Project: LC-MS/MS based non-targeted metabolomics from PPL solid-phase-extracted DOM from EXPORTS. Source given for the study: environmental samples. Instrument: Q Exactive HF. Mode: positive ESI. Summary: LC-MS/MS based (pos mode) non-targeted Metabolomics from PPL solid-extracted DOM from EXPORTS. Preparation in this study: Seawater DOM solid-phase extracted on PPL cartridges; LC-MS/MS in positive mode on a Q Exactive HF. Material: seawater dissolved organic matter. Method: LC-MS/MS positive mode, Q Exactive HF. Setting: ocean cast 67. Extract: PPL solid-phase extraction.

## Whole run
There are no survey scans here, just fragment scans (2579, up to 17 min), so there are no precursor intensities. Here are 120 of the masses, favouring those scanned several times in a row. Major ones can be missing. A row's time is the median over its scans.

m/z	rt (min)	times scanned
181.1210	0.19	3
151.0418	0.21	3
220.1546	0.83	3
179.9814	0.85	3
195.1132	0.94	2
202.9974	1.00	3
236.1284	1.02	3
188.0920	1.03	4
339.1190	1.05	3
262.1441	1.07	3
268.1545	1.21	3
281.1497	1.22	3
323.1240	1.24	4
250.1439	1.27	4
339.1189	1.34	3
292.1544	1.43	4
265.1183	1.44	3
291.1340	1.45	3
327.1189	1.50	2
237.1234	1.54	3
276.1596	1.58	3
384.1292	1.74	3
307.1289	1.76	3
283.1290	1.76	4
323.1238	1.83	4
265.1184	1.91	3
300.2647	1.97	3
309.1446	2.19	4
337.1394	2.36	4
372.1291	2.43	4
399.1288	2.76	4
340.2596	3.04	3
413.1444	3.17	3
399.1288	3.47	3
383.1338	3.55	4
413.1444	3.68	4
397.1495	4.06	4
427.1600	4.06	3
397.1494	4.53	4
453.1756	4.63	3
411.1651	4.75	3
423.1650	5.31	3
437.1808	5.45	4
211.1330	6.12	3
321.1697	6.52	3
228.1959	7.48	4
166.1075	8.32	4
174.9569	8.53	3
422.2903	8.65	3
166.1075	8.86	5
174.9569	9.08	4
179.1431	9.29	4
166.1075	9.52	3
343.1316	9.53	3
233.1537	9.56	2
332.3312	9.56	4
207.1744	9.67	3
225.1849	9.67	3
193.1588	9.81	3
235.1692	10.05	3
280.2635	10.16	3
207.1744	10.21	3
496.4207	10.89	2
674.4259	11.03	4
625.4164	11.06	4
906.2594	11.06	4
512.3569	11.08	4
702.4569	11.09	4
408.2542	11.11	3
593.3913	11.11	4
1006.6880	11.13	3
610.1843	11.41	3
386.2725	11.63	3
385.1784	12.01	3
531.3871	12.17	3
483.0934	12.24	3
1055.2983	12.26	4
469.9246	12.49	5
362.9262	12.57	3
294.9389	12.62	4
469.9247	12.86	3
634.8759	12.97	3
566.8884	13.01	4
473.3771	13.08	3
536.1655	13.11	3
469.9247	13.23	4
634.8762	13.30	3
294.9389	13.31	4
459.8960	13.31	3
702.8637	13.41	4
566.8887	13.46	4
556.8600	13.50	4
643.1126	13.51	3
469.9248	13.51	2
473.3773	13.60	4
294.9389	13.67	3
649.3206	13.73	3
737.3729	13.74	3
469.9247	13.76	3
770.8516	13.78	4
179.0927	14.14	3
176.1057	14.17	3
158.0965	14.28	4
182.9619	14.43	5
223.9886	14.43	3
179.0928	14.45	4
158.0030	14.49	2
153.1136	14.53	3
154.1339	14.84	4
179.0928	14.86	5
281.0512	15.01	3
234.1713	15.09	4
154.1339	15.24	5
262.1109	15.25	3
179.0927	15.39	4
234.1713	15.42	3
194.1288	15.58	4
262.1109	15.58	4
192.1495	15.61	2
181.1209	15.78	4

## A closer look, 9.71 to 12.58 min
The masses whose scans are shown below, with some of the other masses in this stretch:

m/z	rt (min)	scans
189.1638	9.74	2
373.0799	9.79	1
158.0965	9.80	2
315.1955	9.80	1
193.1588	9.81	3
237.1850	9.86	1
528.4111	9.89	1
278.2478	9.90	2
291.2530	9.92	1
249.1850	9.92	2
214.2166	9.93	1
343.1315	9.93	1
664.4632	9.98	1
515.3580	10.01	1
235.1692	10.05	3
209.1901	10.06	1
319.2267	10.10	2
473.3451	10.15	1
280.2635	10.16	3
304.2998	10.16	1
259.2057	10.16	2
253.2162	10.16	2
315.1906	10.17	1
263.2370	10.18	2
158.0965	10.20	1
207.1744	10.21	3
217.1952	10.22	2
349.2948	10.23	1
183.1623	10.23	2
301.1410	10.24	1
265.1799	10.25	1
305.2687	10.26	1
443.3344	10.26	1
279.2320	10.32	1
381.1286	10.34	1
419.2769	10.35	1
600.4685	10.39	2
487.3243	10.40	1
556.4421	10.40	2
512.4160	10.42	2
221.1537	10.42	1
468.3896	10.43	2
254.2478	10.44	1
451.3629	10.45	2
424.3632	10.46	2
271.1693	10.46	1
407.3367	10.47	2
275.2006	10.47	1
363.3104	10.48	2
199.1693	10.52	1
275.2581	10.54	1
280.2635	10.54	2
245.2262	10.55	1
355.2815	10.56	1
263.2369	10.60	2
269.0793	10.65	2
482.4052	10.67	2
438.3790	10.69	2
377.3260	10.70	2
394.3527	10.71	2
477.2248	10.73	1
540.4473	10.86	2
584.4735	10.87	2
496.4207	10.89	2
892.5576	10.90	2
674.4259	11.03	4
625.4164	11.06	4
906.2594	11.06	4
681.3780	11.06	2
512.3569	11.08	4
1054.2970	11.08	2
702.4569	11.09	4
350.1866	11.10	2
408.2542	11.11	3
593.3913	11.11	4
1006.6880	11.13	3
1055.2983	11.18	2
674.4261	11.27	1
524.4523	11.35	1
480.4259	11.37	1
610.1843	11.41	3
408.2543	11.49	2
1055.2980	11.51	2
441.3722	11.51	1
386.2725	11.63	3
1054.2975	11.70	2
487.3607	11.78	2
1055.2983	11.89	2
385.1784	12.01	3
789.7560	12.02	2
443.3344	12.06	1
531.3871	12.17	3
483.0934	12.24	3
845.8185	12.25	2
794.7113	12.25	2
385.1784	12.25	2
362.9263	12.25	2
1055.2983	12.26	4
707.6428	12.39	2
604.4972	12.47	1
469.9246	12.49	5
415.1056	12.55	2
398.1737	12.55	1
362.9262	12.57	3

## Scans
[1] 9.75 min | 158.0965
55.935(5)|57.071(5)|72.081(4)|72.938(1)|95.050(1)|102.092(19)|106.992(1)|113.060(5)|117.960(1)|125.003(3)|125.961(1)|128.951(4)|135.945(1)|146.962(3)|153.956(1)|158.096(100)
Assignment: No confident match or formula.

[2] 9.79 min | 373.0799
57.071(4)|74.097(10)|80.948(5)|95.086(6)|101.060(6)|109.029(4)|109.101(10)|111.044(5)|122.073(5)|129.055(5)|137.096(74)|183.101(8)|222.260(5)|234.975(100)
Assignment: Tentative composition C20H22BrO2+. This ion alone may not settle the call. Confidence 0.67.
Fragment ions:
  57.071: C4H9+
  95.086: C7H11+
  101.060: C5H9O2+
  109.029: C6H5O2+
  109.101: C8H13+
  111.044: C6H7O2+
  137.096: C9H13O+
  234.975: C11H8BrO+

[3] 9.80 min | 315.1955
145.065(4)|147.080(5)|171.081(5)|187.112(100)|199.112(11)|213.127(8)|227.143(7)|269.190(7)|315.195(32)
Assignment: [M+H]+ of C20H26O3; best candidate, uncertain: CC(C)c1ccc2c(c1)C(=O)CC1C(C)(C(=O)O)CCCC21C. Confidence 0.68. Class: Prenol lipids.
Ranked candidates for C20H26O3 [M+H]+:
  CC(C)c1ccc2c(c1)C(=O)CC1C(C)(C(=O)O)CCCC21C (0.68)
  CC(C)c1ccc2c(c1)C(=O)CC1C(C)(C)CCCC21C(=O)O (0.06)
  CC(C)c1ccc2c(c1)C(=O)CC1C(C)(OC=O)CCCC21C (0.05)
  CC(C)c1ccc2c(c1)CC(=O)C1C(C)(C(=O)O)CCCC21C (0.04)
  CC(C)c1ccc2c(c1)C(=O)CC1(C)C(C(=O)O)CCCC21C (0.04)
  other (0.13)
Fragment ions:
  145.065: C10H9O+
  147.080: C10H11O+
  171.081: C12H11O+
  187.112: C13H15O+
  199.112: C14H15O+
  213.127: C15H17O+
  227.143: C16H19O+
  315.195: precursor

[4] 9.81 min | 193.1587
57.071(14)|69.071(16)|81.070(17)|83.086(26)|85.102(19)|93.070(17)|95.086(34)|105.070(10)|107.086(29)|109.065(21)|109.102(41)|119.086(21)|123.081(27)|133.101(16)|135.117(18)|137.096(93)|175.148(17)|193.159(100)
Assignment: Level 3: related to the [M+H-H2O]+ ion of 2,4,7,9-Tetramethyl-5-decyne-4,7-diol, CC(C)CC(C)(O)C#CC(C)(O)CC(C)C, with -CH4 (-16.0313 Da). (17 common, 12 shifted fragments) That gives C13H21O+. The formula is firmer than the structure.
Fragment ions:
  57.071: C4H9+
  69.071: C5H9+
  81.070: C6H9+
  83.086: C6H11+
  85.102: C6H13+
  93.070: C7H9+
  95.086: C7H11+
  105.070: C8H9+
  107.086: C8H11+
  109.065: C7H9O+
  109.102: C8H13+
  119.086: C9H11+
  123.081: C8H11O+
  133.101: C10H13+
  135.117: C10H15+
  137.096: C9H13O+
  175.148: C13H19+
  193.159: precursor

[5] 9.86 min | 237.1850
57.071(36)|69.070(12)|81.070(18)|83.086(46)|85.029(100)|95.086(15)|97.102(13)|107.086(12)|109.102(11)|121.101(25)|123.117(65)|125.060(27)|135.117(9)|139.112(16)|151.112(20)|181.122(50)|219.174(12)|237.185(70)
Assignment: Ion C15H25O2+, likely [M+H]+ of C15H24O2; structure open. Confidence 0.77.
Fragment ions:
  57.071: C4H9+
  69.070: C5H9+
  81.070: C6H9+
  83.086: C6H11+
  85.029: C4H5O2+
  95.086: C7H11+
  97.102: C7H13+
  107.086: C8H11+
  109.102: C8H13+
  121.101: C9H13+
  123.117: C9H15+
  125.060: C7H9O2+
  135.117: C10H15+
  139.112: C9H15O+
  151.112: C10H15O+
  181.122: C11H17O2+
  219.174: C15H23O+
  237.185: precursor

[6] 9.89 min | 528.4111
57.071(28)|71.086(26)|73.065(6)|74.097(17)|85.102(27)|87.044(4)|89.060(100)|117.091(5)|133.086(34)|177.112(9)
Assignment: [M+NH4]+ of C26H54O9; probably CCCCCCCCCCOCCOCCOCCOCCOCCOCCOCCOCCO or a near isomer. Confidence 0.71. Class: Organooxygen compounds.
Fragment ions:
  57.071: C4H9+
  71.086: C5H11+
  73.065: C4H9O+
  85.102: C6H13+
  87.044: C4H7O2+
  89.060: C4H9O2+
  117.091: C6H13O2+
  133.086: C6H13O3+
  177.112: C8H17O4+

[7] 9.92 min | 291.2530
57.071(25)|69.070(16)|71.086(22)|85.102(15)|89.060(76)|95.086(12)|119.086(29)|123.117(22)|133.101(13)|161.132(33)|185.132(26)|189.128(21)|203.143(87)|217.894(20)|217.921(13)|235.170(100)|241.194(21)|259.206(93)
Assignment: Ion formula C16H35O4+; adduct and structure open. Some main peaks are unassigned, so the spectrum may be mixed.

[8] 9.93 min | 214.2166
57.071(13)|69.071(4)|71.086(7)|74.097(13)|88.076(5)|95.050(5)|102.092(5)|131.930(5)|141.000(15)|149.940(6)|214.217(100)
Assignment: Ion C13H28NO+, likely [M+H]+ of C13H27NO; structure open. Confidence 0.96. Class: Fatty Acyls.
Fragment ions:
  57.071: C4H9+
  69.071: C5H9+
  71.086: C5H11+
  74.097: C4H12N+
  88.076: C4H10NO+
  102.092: C5H12NO+
  214.217: precursor

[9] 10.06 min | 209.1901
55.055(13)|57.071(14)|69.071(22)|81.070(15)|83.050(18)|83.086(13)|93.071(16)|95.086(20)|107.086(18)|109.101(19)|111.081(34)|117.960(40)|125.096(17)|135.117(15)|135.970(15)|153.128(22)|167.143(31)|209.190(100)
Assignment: Ion C14H25O+, likely [M+H]+ of C14H24O; structure open. Confidence 0.96.
Fragment ions:
  55.055: C4H7+
  57.071: C4H9+
  69.071: C5H9+
  81.070: C6H9+
  83.050: C5H7O+
  83.086: C6H11+
  93.071: C7H9+
  95.086: C7H11+
  107.086: C8H11+
  109.101: C8H13+
  111.081: C7H11O+
  125.096: C8H13O+
  135.117: C10H15+
  153.128: C10H17O+
  167.143: C11H19O+
  209.190: precursor

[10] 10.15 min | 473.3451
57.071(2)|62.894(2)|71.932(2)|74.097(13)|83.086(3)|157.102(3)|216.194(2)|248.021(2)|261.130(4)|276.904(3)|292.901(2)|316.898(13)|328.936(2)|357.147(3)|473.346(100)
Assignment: Tentative composition C24H50NaO7+.

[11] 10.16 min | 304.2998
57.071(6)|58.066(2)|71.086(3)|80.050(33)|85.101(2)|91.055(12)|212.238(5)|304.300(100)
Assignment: Tentatively Benzododecinium, CCCCCCCCCCCC[N+](C)(C)Cc1ccccc1 or a related isomer (C21H38N, [M]+). Confidence 0.70.
Fragment ions:
  57.071: C4H9+
  58.066: C3H8N+
  71.086: C5H11+
  80.050: C5H6N+
  85.101: C6H13+
  91.055: C7H7+
  212.238: C14H30N+
  304.300: precursor

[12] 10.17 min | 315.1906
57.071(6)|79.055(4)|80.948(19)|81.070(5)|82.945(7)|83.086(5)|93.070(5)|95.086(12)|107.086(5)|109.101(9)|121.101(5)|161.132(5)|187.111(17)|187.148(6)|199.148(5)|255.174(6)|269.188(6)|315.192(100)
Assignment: Small ions: 121.101 C9H13+, 109.101 C8H13+, 107.086 C8H11+, 95.086 C7H11+, 93.070 C7H9+, 81.070 C6H9+, 79.055 C6H7+, 57.071 C4H9+.

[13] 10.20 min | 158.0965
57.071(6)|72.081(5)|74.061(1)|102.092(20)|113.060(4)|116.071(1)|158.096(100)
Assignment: Unknown.

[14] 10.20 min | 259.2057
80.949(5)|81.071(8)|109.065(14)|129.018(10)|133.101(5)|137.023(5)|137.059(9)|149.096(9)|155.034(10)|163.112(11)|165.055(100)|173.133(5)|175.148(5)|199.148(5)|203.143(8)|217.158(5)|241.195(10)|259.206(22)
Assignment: Tentative composition C18H27O+. Some main peaks are unassigned, so the spectrum may be mixed.

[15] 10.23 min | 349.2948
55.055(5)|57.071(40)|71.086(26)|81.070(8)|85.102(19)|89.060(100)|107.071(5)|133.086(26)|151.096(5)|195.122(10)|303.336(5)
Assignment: [M+H]+ of C19H40O5; probably 2-[2-[2-(2-undecoxyethoxy)ethoxy]ethoxy]ethanol, CCCCCCCCCCCOCCOCCOCCOCCO or a near isomer. Confidence 0.70. Class: Organooxygen compounds.
Fragment ions:
  55.055: C4H7+
  57.071: C4H9+
  71.086: C5H11+
  81.070: C6H9+
  85.102: C6H13+
  107.071: C4H11O3+
  151.096: C6H15O4+

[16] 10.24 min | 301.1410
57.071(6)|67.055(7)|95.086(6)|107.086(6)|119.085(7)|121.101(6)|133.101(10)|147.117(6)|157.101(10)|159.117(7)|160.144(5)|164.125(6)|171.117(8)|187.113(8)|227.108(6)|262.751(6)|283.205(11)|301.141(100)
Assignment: Ion C16H22NaO4+, likely [M+Na]+ of C16H22O4; structure open. A better scan would help confirm this. Confidence 0.90.
Ranked candidates for C16H22O4 [M+Na]+:
  Dibutyl terephthalate, CCCCOC(=O)c1ccc(C(=O)OCCCC)cc1 (0.17)
  other (0.83)
Fragment ions:
  57.071: C4H9+
  67.055: C5H7+
  95.086: C7H11+
  107.086: C8H11+
  119.085: C9H11+
  121.101: C9H13+
  133.101: C10H13+
  147.117: C11H15+
  157.101: C12H13+
  159.117: C12H15+
  171.117: C13H15+
  227.108: C15H15O2+
  301.141: precursor

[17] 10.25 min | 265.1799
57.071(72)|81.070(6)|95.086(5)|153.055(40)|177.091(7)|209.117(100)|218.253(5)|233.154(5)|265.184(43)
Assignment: [M+H]+ of C16H24O3; best candidate, uncertain: Methyl 3,5-di-tert-butyl-4-hydroxybenzoate, COC(=O)c1cc(C(C)(C)C)c(O)c(C(C)(C)C)c1. Confidence 0.52. Class: Benzene and substituted derivatives.
Ranked candidates for C16H24O3 [M+H]+:
  Methyl 3,5-di-tert-butyl-4-hydroxybenzoate, COC(=O)c1cc(C(C)(C)C)c(O)c(C(C)(C)C)c1 (0.52)
  other (0.48)
Fragment ions:
  57.071: C4H9+
  81.070: C6H9+
  95.086: C7H11+
  153.055: C8H9O3+
  177.091: C11H13O2+
  209.117: C12H17O3+
  233.154: C15H21O2+
  265.184: precursor

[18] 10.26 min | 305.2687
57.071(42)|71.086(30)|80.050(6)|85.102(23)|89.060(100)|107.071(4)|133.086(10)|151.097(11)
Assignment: [M+H]+ of C17H36O4; probably 2-[2-(2-undecoxyethoxy)ethoxy]ethanol, CCCCCCCCCCCOCCOCCOCCO or a near isomer. Confidence 0.71. Class: Organooxygen compounds.
Fragment ions:
  57.071: C4H9+
  71.086: C5H11+
  85.102: C6H13+
  107.071: C4H11O3+
  151.097: C6H15O4+

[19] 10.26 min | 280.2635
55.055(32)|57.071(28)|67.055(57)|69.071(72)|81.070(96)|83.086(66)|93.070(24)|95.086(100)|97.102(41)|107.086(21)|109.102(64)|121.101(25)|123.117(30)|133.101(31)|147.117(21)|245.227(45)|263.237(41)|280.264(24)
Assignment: Tentatively the lipid FA 18:2 amide (C18H33NO, [M+H]+). Confidence 0.66.
Fragment ions:
  55.055: C4H7+
  57.071: C4H9+
  67.055: C5H7+
  69.071: C5H9+
  81.070: C6H9+
  83.086: C6H11+
  93.070: C7H9+
  95.086: C7H11+
  97.102: C7H13+
  107.086: C8H11+
  109.102: C8H13+
  121.101: C9H13+
  123.117: C9H15+
  133.101: C10H13+
  147.117: C11H15+
  245.227: C18H29+
  263.237: C18H31O+
  280.264: precursor

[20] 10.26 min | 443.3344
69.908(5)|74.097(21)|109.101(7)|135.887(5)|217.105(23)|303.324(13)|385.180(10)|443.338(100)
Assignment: Small ions: 109.101 C8H13+, 74.097 C4H12N+.

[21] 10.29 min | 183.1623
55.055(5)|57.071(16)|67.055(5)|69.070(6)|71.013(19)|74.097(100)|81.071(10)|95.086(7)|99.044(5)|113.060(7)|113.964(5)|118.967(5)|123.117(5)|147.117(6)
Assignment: Small ions: 74.097 C4H12N+.

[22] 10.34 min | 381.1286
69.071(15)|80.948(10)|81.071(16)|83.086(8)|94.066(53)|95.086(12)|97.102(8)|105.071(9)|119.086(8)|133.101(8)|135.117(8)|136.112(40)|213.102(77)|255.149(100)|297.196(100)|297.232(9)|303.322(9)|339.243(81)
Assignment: Small ions: 136.112 C9H14N+, 135.117 C10H15+, 133.101 C10H13+, 119.086 C9H11+, 105.071 C8H9+, 97.102 C7H13+, 95.086 C7H11+, 94.066 C6H8N+, 83.086 C6H11+, 81.071 C6H9+, 69.071 C5H9+.

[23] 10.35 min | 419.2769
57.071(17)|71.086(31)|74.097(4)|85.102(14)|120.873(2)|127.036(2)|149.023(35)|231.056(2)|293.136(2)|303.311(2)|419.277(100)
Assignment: Small ions: 149.023 C8H5O3+, 85.102 C6H13+, 74.097 C4H12N+, 71.086 C5H11+. Commonly read as 149.023 (phthalate), though other structures fit.

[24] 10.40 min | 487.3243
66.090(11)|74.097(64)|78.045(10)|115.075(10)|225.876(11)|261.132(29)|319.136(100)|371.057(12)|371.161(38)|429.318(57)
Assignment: Ion formula C24H48NaO8+; adduct and structure open.

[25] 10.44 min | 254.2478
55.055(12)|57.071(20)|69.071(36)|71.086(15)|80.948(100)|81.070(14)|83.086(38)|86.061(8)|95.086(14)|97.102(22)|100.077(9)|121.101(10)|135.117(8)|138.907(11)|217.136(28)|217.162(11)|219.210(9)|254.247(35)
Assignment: Ion formula C16H32NO+; adduct and structure open. Confidence 1.00.
Fragment ions:
  55.055: C4H7+
  57.071: C4H9+
  69.071: C5H9+
  71.086: C5H11+
  81.070: C6H9+
  83.086: C6H11+
  86.061: C4H8NO+
  95.086: C7H11+
  97.102: C7H13+
  100.077: C5H10NO+
  121.101: C9H13+
  135.117: C10H15+
  254.247: precursor

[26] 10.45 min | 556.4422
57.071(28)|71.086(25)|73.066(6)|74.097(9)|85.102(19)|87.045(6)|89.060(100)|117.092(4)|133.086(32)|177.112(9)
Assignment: [M+NH4]+ of C28H58O9; probably Octaethylene glycol monododecyl ether, CCCCCCCCCCCCOCCOCCOCCOCCOCCOCCOCCOCCO or a near isomer. Confidence 0.74. Class: Organooxygen compounds.
Fragment ions:
  57.071: C4H9+
  71.086: C5H11+
  73.066: C4H9O+
  85.102: C6H13+
  87.045: C4H7O2+
  89.060: C4H9O2+
  117.092: C6H13O2+
  133.086: C6H13O3+
  177.112: C8H17O4+

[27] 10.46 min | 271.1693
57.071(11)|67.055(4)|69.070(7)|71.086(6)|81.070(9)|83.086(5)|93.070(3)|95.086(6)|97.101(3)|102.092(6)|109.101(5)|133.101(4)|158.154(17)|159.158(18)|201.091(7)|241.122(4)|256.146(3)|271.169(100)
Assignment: Tentative composition C18H23O2+. Confidence 0.72.
Fragment ions:
  57.071: C4H9+
  67.055: C5H7+
  69.070: C5H9+
  71.086: C5H11+
  81.070: C6H9+
  83.086: C6H11+
  93.070: C7H9+
  95.086: C7H11+
  97.101: C7H13+
  109.101: C8H13+
  133.101: C10H13+
  201.091: C13H13O2+
  271.169: precursor

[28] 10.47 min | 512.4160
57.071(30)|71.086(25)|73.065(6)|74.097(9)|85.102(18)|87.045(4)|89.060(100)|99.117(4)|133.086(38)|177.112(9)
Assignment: Tentatively Dodecylheptaglycol, CCCCCCCCCCCCOCCOCCOCCOCCOCCOCCOCCO or a related isomer (C26H54O8, [M+NH4]+). Confidence 0.53. Class: Organooxygen compounds.
Fragment ions:
  57.071: C4H9+
  71.086: C5H11+
  73.065: C4H9O+
  85.102: C6H13+
  87.045: C4H7O2+
  89.060: C4H9O2+
  99.117: C7H15+
  133.086: C6H13O3+
  177.112: C8H17O4+

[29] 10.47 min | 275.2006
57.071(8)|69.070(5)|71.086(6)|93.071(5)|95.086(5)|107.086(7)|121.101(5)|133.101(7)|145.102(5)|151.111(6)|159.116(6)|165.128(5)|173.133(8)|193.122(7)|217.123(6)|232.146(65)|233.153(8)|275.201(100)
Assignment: Tentative composition C18H27O2+. Confidence 0.70.
Fragment ions:
  57.071: C4H9+
  69.070: C5H9+
  71.086: C5H11+
  93.071: C7H9+
  95.086: C7H11+
  107.086: C8H11+
  121.101: C9H13+
  133.101: C10H13+
  145.102: C11H13+
  165.128: C11H17O+
  173.133: C13H17+
  217.123: C14H17O2+
  232.146: C15H20O2+•
  233.153: C15H21O2+
  275.201: precursor

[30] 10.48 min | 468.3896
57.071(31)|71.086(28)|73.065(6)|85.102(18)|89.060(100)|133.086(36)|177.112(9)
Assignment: Tentatively Hexaethylene glycol monododecyl ether, CCCCCCCCCCCCOCCOCCOCCOCCOCCOCCO or a related isomer (C24H50O7, [M+NH4]+). Confidence 0.57. Class: Organooxygen compounds.
Fragment ions:
  57.071: C4H9+
  71.086: C5H11+
  73.065: C4H9O+
  85.102: C6H13+

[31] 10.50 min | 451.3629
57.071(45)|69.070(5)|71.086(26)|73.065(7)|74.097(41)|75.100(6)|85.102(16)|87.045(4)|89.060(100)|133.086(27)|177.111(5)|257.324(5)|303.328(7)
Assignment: Elutes with scan 30, and together they fit one molecule, C24H50O7, as [M+NH4]+ there and [M+H]+ here. Tentatively Hexaethylene glycol monododecyl ether, CCCCCCCCCCCCOCCOCCOCCOCCOCCOCCO or a related isomer (C24H50O7, [M+H]+). Confidence 0.54. Class: Organooxygen compounds.
Fragment ions:
  57.071: C4H9+
  69.070: C5H9+
  71.086: C5H11+
  73.065: C4H9O+
  85.102: C6H13+
  87.045: C4H7O2+

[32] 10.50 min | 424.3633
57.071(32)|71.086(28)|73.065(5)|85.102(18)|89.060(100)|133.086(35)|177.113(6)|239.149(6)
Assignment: Tentatively Laureth-5, CCCCCCCCCCCCOCCOCCOCCOCCOCCO or a related isomer (C22H46O6, [M+NH4]+). Confidence 0.69. Class: Organooxygen compounds.
Fragment ions:
  57.071: C4H9+
  71.086: C5H11+
  73.065: C4H9O+
  85.102: C6H13+
  239.149: C10H23O6+

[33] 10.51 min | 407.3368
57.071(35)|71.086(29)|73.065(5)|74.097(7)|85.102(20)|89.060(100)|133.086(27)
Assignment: Elutes with scan 32, and the two masses fit one molecule, C22H46O6, as [M+NH4]+ there and [M+H]+ here. Putatively Laureth-5 (C22H46O6, [M+H]+): CCCCCCCCCCCCOCCOCCOCCOCCOCCO The spectrum does not place double bonds or branches. Belongs to Organic oxygen compounds / Organooxygen compounds.
Fragment ions:
  57.071: C4H9+
  71.086: C5H11+
  73.065: C4H9O+
  85.102: C6H13+

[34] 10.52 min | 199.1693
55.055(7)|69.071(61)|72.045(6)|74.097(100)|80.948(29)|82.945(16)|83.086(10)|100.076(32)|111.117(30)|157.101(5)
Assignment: Ion formula C12H23O2+; adduct and structure open. Some main peaks are unassigned, so the spectrum may be mixed.

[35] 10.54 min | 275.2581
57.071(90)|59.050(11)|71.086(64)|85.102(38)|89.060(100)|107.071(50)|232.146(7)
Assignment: [M+H]+ of C16H34O3; probably 2-(2-dodecoxyethoxy)ethanol, CCCCCCCCCCCCOCCOCCO or a near isomer. Confidence 0.77. Class: Organooxygen compounds.
Fragment ions:
  57.071: C4H9+
  59.050: C3H7O+
  71.086: C5H11+
  85.102: C6H13+
  107.071: C4H11O3+

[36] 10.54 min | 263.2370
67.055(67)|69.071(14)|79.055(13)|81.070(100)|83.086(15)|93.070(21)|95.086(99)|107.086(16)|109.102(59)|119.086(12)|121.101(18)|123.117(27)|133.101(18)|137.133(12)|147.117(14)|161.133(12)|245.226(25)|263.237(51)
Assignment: Ion formula C18H31O+; adduct and structure open. Confidence 1.00. Class: Fatty Acyls.
Fragment ions:
  67.055: C5H7+
  69.071: C5H9+
  79.055: C6H7+
  81.070: C6H9+
  83.086: C6H11+
  93.070: C7H9+
  95.086: C7H11+
  107.086: C8H11+
  109.102: C8H13+
  119.086: C9H11+
  121.101: C9H13+
  123.117: C9H15+
  133.101: C10H13+
  137.133: C10H17+
  147.117: C11H15+
  161.133: C12H17+
  245.226: C18H29+
  263.237: precursor

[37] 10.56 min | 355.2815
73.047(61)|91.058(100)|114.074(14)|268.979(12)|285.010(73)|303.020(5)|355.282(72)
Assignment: Likely siloxane background ion. Confidence 0.95.

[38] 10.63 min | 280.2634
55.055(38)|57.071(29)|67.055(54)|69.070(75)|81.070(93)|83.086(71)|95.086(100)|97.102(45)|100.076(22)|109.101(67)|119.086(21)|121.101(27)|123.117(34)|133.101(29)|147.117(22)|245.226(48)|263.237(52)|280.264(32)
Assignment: Tentatively the lipid FA 18:2 amide (C18H33NO, [M+H]+). Confidence 0.66.
Fragment ions:
  55.055: C4H7+
  57.071: C4H9+
  67.055: C5H7+
  69.070: C5H9+
  81.070: C6H9+
  83.086: C6H11+
  95.086: C7H11+
  97.102: C7H13+
  100.076: C5H10NO+
  109.101: C8H13+
  119.086: C9H11+
  121.101: C9H13+
  123.117: C9H15+
  133.101: C10H13+
  147.117: C11H15+
  245.226: C18H29+
  263.237: C18H31O+
  280.264: precursor

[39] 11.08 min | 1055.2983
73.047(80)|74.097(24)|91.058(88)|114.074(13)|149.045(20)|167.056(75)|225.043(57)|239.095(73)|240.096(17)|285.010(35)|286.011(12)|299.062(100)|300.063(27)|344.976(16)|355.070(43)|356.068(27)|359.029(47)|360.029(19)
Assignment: Likely siloxane background ion. Confidence 0.95.

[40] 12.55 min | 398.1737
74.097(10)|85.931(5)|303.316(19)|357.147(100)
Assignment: Tentative composition C22H20N7O+. Confidence 0.51.
Fragment ions:
  357.147: C20H17N6O+

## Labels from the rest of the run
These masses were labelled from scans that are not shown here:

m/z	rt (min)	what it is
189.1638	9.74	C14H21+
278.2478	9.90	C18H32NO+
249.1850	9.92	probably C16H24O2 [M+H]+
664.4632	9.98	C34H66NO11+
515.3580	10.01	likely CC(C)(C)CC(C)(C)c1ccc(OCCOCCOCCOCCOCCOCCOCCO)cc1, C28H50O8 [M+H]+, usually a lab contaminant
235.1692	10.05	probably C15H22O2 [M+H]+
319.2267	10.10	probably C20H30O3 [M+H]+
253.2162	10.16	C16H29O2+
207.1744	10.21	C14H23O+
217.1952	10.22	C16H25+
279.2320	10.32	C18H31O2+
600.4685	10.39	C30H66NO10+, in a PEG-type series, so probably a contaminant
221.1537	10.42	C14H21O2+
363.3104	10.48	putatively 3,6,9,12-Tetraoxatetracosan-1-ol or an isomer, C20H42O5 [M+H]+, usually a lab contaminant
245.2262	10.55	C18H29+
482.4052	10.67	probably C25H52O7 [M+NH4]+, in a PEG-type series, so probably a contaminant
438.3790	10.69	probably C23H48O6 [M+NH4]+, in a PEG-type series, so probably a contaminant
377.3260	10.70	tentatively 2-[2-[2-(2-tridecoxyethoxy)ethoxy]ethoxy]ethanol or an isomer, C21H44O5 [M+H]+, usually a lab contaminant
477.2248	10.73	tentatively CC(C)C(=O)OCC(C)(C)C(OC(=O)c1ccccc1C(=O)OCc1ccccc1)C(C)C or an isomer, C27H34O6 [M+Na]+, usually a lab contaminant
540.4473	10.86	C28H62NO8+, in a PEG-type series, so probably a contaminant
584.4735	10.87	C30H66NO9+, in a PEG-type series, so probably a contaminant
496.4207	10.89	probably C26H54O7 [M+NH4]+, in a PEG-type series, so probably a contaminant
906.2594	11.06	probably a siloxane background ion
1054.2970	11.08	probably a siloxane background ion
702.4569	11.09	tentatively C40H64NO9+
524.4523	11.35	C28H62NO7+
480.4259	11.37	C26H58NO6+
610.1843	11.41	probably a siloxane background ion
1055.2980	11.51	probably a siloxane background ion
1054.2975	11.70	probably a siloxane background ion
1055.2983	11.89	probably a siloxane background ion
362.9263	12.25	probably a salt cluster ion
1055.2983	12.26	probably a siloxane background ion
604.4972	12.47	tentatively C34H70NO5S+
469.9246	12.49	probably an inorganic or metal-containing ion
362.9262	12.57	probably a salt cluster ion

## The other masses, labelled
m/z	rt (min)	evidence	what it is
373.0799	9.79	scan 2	tentatively C20H22BrO2+
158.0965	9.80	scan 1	unlabelled
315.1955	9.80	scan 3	tentatively CC(C)c1ccc2c(c1)C(=O)CC1C(C)(C(=O)O)CCCC21C, C20H26O3 [M+H]+
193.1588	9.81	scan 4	C13H21O+
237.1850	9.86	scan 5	probably C15H24O2 [M+H]+
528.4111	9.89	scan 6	likely CCCCCCCCCCOCCOCCOCCOCCOCCOCCOCCOCCO or an isomer, C26H54O9 [M+NH4]+, usually a lab contaminant
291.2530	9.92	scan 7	probably C16H35O4+ (the spectrum may be mixed)
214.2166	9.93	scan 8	probably C13H27NO [M+H]+
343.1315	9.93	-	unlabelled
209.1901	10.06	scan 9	probably C14H24O [M+H]+
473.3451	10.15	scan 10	tentatively C24H50NaO7+
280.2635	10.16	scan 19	tentatively FA 18:2 amide, C18H33NO [M+H]+
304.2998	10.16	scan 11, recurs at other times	tentatively Benzododecinium or an isomer, C21H38N [M]+, usually a lab contaminant (perhaps background, or a peak's tail)
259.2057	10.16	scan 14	tentatively C18H27O+ (the spectrum may be mixed)
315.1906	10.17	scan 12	unlabelled
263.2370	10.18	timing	probably [M+H-NH3]+ of the molecule that gives 280.2635 (tentatively FA 18:2 amide)
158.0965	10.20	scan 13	unlabelled
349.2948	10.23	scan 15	likely 2-[2-[2-(2-undecoxyethoxy)ethoxy]ethoxy]ethanol or an isomer, C19H40O5 [M+H]+, usually a lab contaminant
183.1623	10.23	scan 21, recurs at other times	unlabelled (perhaps background, or a peak's tail)
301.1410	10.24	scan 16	probably C16H22O4 [M+Na]+
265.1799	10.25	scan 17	tentatively Methyl 3,5-di-tert-butyl-4-hydroxybenzoate, C16H24O3 [M+H]+, usually a lab contaminant
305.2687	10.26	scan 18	likely 2-[2-(2-undecoxyethoxy)ethoxy]ethanol or an isomer, C17H36O4 [M+H]+, usually a lab contaminant
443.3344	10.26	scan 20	unlabelled
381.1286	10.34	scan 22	unlabelled
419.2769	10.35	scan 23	unlabelled
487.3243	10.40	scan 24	probably C24H48NaO8+
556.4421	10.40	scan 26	likely Octaethylene glycol monododecyl ether or an isomer, C28H58O9 [M+NH4]+, usually a lab contaminant
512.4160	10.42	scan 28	tentatively Dodecylheptaglycol or an isomer, C26H54O8 [M+NH4]+, usually a lab contaminant
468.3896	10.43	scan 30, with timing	probably [M+NH4]+ of the molecule that gives 451.3629 (tentatively Hexaethylene glycol monododecyl ether or an isomer), usually a lab contaminant
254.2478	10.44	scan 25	C16H32NO+
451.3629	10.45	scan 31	tentatively Hexaethylene glycol monododecyl ether or an isomer, C24H50O7 [M+H]+, usually a lab contaminant
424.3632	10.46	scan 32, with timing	probably [M+NH4]+ of the molecule that gives 407.3367 (putatively Laureth-5 or an isomer), usually a lab contaminant
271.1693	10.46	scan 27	tentatively C18H23O2+
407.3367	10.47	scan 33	putatively Laureth-5 or an isomer, C22H46O6 [M+H]+, usually a lab contaminant
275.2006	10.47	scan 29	tentatively C18H27O2+
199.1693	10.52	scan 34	probably C12H23O2+ (the spectrum may be mixed)
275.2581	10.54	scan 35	likely 2-(2-dodecoxyethoxy)ethanol or an isomer, C16H34O3 [M+H]+, usually a lab contaminant
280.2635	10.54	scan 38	tentatively FA 18:2 amide, C18H33NO [M+H]+
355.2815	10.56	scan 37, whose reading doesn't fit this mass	unlabelled
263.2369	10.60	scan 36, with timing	probably [M+H-NH3]+ of the molecule that gives 280.2635 (tentatively FA 18:2 amide)
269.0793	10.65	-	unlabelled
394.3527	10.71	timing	probably [M+NH4]+ of the molecule that gives 377.3260 (C21H44O5), usually a lab contaminant
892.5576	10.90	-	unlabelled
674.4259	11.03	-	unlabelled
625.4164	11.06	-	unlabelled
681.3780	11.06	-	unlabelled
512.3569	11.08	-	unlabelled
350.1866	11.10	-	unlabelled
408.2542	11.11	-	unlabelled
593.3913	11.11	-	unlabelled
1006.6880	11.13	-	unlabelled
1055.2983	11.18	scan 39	probably a siloxane background ion
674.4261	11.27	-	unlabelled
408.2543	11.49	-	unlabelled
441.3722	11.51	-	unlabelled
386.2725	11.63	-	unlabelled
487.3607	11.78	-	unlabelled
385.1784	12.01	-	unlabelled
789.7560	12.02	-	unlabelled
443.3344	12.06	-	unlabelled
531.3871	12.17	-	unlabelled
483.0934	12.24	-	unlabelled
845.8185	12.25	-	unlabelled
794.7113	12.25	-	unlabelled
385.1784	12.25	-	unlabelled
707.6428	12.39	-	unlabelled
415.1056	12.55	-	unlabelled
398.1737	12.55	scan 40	tentatively C22H20N7O+

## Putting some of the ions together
- At 10.16 min, 2 masses probably come from one molecule, tentatively FA 18:2 amide (C18H33NO): 280.2635 [M+H]+ and 263.2370 [M+H-NH3]+.
- At 10.45 min, 2 masses probably come from one molecule, tentatively Hexaethylene glycol monododecyl ether or an isomer (C24H50O7), usually a lab contaminant: 451.3629 [M+H]+ and 468.3896 [M+NH4]+.
- At 10.47 min, 2 masses probably come from one molecule, putatively Laureth-5 or an isomer (C22H46O6), usually a lab contaminant: 407.3367 [M+H]+ and 424.3632 [M+NH4]+.
- At 10.54 min, 2 masses probably come from one molecule, tentatively FA 18:2 amide (C18H33NO): 280.2635 [M+H]+ and 263.2369 [M+H-NH3]+.
- At 10.70 min, 2 masses probably come from one molecule, tentatively 2-[2-[2-(2-tridecoxyethoxy)ethoxy]ethoxy]ethanol or an isomer (C21H44O5), usually a lab contaminant: 377.3260 [M+H]+ and 394.3527 [M+NH4]+.